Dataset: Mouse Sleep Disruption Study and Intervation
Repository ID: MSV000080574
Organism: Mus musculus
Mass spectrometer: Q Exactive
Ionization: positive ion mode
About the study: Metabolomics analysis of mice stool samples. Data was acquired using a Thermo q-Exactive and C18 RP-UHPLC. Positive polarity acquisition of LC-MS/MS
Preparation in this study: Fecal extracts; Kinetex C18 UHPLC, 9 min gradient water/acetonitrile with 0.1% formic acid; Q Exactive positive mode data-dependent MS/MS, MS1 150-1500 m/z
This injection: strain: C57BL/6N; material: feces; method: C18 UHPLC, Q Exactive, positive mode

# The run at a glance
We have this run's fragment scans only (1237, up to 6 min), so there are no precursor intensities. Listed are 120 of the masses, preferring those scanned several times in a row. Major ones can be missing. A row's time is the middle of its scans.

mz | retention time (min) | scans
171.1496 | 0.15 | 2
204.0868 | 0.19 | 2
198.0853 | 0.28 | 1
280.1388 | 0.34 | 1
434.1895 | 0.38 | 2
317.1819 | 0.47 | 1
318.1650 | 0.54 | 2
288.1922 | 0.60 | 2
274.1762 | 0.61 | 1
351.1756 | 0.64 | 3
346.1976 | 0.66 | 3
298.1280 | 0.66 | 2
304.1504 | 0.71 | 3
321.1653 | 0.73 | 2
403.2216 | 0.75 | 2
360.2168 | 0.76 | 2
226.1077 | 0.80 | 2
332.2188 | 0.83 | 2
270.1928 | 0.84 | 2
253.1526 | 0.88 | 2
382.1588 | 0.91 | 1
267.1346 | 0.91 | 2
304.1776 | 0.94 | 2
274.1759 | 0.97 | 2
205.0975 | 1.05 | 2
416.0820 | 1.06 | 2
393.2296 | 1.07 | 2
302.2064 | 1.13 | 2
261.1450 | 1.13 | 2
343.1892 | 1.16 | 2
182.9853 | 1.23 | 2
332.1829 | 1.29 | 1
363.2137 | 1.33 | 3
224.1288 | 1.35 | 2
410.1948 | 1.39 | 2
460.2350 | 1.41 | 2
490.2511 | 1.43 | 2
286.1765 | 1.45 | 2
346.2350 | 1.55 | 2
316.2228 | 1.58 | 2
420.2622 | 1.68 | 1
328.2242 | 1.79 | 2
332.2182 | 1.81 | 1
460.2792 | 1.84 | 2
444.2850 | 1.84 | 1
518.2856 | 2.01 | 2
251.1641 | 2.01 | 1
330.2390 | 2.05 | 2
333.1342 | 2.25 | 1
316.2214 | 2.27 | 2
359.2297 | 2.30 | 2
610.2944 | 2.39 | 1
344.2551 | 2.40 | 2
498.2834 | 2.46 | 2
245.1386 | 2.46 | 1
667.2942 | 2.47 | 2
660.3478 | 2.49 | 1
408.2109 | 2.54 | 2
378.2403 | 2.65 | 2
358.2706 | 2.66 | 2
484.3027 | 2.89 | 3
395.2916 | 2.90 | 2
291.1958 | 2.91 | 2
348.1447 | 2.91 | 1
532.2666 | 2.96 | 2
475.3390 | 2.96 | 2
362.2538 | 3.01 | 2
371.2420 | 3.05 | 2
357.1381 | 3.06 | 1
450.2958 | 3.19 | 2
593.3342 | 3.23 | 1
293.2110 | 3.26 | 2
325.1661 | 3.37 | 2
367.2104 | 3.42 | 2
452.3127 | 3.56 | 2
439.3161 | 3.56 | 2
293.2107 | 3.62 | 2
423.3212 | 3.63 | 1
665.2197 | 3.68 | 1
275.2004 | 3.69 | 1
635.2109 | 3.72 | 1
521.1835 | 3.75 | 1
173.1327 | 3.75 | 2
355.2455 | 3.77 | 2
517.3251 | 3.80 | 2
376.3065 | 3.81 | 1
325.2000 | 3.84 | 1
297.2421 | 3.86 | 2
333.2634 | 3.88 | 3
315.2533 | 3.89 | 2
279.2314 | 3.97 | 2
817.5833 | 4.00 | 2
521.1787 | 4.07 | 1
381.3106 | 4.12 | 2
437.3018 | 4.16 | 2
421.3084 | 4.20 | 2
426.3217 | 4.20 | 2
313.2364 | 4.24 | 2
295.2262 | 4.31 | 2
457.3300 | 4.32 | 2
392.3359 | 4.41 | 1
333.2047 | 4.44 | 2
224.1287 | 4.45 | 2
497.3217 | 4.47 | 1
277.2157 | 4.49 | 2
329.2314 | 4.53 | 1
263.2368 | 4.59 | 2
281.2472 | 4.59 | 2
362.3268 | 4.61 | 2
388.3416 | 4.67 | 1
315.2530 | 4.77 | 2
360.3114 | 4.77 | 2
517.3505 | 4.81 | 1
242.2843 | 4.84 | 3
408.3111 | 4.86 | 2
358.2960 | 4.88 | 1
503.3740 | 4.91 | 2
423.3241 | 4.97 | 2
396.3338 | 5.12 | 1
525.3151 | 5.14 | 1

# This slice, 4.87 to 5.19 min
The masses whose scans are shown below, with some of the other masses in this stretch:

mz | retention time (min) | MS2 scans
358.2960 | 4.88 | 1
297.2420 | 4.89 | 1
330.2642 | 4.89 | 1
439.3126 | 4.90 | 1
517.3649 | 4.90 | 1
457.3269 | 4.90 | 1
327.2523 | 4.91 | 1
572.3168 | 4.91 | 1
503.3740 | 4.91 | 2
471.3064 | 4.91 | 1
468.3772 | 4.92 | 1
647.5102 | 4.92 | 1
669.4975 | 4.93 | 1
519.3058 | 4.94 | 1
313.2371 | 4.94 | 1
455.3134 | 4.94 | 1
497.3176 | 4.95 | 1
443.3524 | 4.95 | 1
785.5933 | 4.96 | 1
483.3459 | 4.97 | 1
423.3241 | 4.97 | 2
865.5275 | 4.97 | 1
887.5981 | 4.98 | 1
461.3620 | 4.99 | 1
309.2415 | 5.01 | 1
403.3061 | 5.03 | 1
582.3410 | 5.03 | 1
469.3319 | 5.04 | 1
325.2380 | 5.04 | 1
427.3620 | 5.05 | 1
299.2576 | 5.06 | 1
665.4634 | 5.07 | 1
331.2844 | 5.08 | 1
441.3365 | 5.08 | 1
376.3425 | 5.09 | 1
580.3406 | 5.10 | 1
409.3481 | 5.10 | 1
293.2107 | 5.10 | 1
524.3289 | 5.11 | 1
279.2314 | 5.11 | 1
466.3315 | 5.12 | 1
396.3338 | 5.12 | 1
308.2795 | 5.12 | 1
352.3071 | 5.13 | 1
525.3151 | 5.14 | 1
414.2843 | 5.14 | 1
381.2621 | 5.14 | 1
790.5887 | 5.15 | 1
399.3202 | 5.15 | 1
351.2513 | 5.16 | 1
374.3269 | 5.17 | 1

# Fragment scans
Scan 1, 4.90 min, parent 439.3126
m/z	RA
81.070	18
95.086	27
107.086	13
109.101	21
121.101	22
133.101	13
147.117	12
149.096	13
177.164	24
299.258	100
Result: By mass alone: 147.117 C11H15+, 133.101 C10H13+, 121.101 C9H13+, 109.101 C8H13+, 107.086 C8H11+, 95.086 C7H11+, 81.070 C6H9+. No formula scored well. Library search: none.

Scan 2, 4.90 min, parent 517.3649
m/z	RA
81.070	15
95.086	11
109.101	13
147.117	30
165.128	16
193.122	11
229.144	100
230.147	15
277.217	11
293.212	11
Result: By mass alone: 147.117 C11H15+, 109.101 C8H13+, 95.086 C7H11+, 81.070 C6H9+. Tentative formulas, best first: C30H49N2O5+, score 0.27. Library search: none.

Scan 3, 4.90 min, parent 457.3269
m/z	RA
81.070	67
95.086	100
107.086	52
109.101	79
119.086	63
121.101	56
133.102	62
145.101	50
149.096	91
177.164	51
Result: By mass alone: 149.096 C10H13O+, 145.101 C11H13+, 133.102 C10H13+, 121.101 C9H13+, 119.086 C9H11+, 109.101 C8H13+, 107.086 C8H11+, 95.086 C7H11+, 81.070 C6H9+. Tentative formulas, best first: C24H45N2O6+, score 0.26. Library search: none.

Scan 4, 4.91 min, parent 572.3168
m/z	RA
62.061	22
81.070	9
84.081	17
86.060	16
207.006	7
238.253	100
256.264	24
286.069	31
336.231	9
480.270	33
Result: By mass alone: 86.060 C4H8NO+, 84.081 C5H10N+, 81.070 C6H9+, 62.061 C2H8NO+. No formula scored well. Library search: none.

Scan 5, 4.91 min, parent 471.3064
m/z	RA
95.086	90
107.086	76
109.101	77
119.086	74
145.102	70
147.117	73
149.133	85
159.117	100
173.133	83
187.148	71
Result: Likely formula C27H44O5 ([M+Na]+, ion C27H44NaO5+). This ion alone may not settle the call. (p = 0.84).
Peak assignments:
- m/z 187.148 C14H19+
- m/z 173.133 C13H17+
- m/z 159.117 C12H15+
- m/z 149.133 C11H17+
- m/z 147.117 C11H15+
- m/z 145.102 C11H13+
- m/z 119.086 C9H11+
- m/z 109.101 C8H13+
- m/z 107.086 C8H11+
- m/z 95.086 C7H11+

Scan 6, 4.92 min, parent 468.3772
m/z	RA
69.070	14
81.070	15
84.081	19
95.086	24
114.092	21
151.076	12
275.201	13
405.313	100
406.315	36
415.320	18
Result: By mass alone: 95.086 C7H11+, 84.081 C5H10N+, 81.070 C6H9+, 69.070 C5H9+. No formula scored well. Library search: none.

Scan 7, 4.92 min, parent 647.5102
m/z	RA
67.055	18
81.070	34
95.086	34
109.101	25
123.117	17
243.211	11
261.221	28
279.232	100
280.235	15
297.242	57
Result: Tentative composition C36H71O9+. This ion alone may not settle the call. (p = 0.80).
Peak assignments:
- m/z 297.242 C18H33O3+
- m/z 279.232 C18H31O2+
- m/z 261.221 C18H29O+
- m/z 243.211 C18H27+
- m/z 123.117 C9H15+
- m/z 109.101 C8H13+
- m/z 95.086 C7H11+
- m/z 81.070 C6H9+
- m/z 67.055 C5H7+

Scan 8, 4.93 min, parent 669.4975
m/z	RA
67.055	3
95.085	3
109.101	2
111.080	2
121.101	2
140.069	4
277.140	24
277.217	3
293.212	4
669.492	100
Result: By mass alone: 121.101 C9H13+, 109.101 C8H13+, 95.085 C7H11+, 67.055 C5H7+. No formula scored well. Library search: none.

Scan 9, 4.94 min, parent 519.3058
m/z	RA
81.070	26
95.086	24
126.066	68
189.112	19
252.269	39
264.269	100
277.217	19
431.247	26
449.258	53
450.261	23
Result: By mass alone: 95.086 C7H11+, 81.070 C6H9+. No formula scored well. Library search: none.

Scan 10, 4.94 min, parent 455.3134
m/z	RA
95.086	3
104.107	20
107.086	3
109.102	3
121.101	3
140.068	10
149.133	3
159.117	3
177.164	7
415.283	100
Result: Tentative composition C29H43O4+. (p = 0.72).
Peak assignments:
- m/z 415.283 C26H39O4+ (loss of C3H4)
- m/z 177.164 C13H21+

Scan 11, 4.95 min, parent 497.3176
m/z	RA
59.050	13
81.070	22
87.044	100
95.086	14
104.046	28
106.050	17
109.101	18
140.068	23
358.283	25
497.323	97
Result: By mass alone: 109.101 C8H13+, 106.050 C3H8NO3+, 95.086 C7H11+, 87.044 C4H7O2+, 81.070 C6H9+, 59.050 C3H7O+. No formula scored well. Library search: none.

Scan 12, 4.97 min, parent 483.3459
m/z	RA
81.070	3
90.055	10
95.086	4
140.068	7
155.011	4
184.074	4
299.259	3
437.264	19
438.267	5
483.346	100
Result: By mass alone: 95.086 C7H11+, 90.055 C3H8NO2+, 81.070 C6H9+. No formula scored well. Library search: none.

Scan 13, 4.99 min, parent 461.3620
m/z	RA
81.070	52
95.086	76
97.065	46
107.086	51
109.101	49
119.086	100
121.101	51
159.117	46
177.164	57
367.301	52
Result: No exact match. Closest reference: Protopanaxatriol, CC(C)=CCCC(C)(O)C1CCC2(C)C1C(O)CC1C3(C)CCC(O)C(C)(C)C3C(O)CC12C ([M+H-H2O]+ 459.3833), shifted by +1.9793 (+O -CH2). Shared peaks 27, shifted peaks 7. That gives C29H49O4+. The formula is firmer than the structure.
Peak assignments:
- m/z 159.117 C12H15+
- m/z 121.101 C9H13+
- m/z 119.086 C9H11+
- m/z 109.101 C8H13+
- m/z 107.086 C8H11+
- m/z 97.065 C6H9O+
- m/z 95.086 C7H11+
- m/z 81.070 C6H9+

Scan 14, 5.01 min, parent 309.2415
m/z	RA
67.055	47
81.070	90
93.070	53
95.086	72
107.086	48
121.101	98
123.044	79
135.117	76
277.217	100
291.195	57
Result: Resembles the [M+H]+ spectrum of FA 18:3;O (m/z 295.2268); the precursor differs by +CH2. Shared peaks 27, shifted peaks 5. Ion C19H33O3+, neutral C19H32O3. The link is tentative.
Peak assignments:
- m/z 277.217 C18H29O2+ (loss of CH4O)
- m/z 135.117 C10H15+
- m/z 121.101 C9H13+
- m/z 107.086 C8H11+
- m/z 95.086 C7H11+
- m/z 93.070 C7H9+
- m/z 81.070 C6H9+
- m/z 67.055 C5H7+

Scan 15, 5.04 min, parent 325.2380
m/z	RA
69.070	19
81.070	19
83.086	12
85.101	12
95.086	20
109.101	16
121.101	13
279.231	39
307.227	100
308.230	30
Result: Likely formula C19H32O4 ([M+H]+, ion C19H33O4+). (p = 0.95).
Peak assignments:
- m/z 307.227 C19H31O3+ (loss of H2O)
- m/z 279.231 C18H31O2+ (loss of CH2O2)
- m/z 121.101 C9H13+
- m/z 109.101 C8H13+
- m/z 95.086 C7H11+
- m/z 85.101 C6H13+
- m/z 83.086 C6H11+
- m/z 81.070 C6H9+
- m/z 69.070 C5H9+

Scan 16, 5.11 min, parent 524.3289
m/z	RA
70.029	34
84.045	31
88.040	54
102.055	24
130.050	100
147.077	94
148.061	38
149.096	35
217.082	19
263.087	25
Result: By mass alone: 149.096 C10H13O+, 147.077 C5H11N2O3+, 130.050 C5H8NO3+, 102.055 C4H8NO2+, 88.040 C3H6NO2+, 84.045 C4H6NO+, 70.029 C3H4NO+. No formula scored well. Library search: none.

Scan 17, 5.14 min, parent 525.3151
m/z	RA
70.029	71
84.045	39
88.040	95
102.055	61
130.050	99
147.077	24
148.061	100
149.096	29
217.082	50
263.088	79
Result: By mass alone: 147.077 C5H11N2O3+, 130.050 C5H8NO3+, 102.055 C4H8NO2+, 88.040 C3H6NO2+, 84.045 C4H6NO+, 70.029 C3H4NO+. No formula scored well. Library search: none.

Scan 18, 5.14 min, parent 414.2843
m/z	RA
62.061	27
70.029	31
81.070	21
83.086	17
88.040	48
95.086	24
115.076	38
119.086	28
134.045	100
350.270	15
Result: Likely formula C22H39NO6 ([M+H]+, ion C22H40NO6+). (p = 0.95).
Peak assignments:
- m/z 350.270 C21H36NO3+ (loss of CH2O2 + H2O)
- m/z 134.045 C4H8NO4+
- m/z 119.086 C9H11+
- m/z 115.076 C6H11O2+
- m/z 95.086 C7H11+
- m/z 88.040 C3H6NO2+
- m/z 83.086 C6H11+
- m/z 81.070 C6H9+
- m/z 70.029 C3H4NO+
- m/z 62.061 C2H8NO+

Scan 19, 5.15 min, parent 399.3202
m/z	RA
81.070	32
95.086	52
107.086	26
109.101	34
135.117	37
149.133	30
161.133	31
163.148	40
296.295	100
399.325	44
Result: By mass alone: 163.148 C12H19+, 161.133 C12H17+, 149.133 C11H17+, 135.117 C10H15+, 109.101 C8H13+, 107.086 C8H11+, 95.086 C7H11+, 81.070 C6H9+. Tentative formulas, best first: C22H43N2O4+, score 0.20. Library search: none.

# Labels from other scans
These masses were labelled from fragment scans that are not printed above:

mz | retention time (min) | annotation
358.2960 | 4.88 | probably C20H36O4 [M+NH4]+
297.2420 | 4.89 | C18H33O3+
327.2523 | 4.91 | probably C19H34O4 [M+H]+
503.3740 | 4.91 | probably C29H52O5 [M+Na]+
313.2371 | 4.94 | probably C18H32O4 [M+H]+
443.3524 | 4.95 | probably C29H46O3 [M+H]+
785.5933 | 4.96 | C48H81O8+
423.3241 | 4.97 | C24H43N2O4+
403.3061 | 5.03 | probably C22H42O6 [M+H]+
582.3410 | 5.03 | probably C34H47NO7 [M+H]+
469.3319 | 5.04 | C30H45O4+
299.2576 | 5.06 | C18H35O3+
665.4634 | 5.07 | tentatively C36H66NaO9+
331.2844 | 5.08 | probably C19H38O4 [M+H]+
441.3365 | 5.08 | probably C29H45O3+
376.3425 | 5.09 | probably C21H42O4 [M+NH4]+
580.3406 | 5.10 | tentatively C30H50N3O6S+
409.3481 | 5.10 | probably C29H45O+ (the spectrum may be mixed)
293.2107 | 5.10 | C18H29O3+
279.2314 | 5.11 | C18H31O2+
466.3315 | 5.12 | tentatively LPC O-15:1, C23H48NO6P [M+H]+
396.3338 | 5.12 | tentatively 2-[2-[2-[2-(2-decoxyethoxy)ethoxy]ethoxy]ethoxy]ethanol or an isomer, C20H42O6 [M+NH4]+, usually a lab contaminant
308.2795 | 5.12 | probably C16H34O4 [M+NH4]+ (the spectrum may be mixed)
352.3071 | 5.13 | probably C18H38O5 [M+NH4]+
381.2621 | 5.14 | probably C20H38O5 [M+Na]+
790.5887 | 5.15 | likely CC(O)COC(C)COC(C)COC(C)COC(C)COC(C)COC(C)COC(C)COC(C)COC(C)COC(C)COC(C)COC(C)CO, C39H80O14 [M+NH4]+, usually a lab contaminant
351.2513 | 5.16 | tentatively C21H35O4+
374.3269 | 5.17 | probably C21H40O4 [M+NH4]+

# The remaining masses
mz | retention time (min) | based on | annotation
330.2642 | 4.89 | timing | probably [M+NH4]+ of the molecule that gives 313.2371 (C18H32O4)
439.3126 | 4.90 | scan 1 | unknown
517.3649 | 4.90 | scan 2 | unknown
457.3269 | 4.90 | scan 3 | unknown
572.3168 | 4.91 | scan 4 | unknown
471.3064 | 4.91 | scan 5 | probably C27H44O5 [M+Na]+
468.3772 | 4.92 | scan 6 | unknown
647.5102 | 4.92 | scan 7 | tentatively C36H71O9+
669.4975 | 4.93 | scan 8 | unknown
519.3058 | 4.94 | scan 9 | unknown
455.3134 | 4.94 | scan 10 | tentatively C29H43O4+
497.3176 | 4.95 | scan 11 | unknown
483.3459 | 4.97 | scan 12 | unknown
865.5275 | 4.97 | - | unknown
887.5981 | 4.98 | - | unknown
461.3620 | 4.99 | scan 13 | C29H49O4+
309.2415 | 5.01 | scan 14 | probably C19H32O3 [M+H]+
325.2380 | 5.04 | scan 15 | probably C19H32O4 [M+H]+
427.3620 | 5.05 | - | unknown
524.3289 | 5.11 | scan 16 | unknown
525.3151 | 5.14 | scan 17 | unknown
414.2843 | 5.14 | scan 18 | probably C22H39NO6 [M+H]+
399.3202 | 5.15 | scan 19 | unknown

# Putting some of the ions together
- At 4.94 min, 2 masses probably come from one molecule, C18H32O4: 313.2371 [M+H]+ and 330.2642 [M+NH4]+.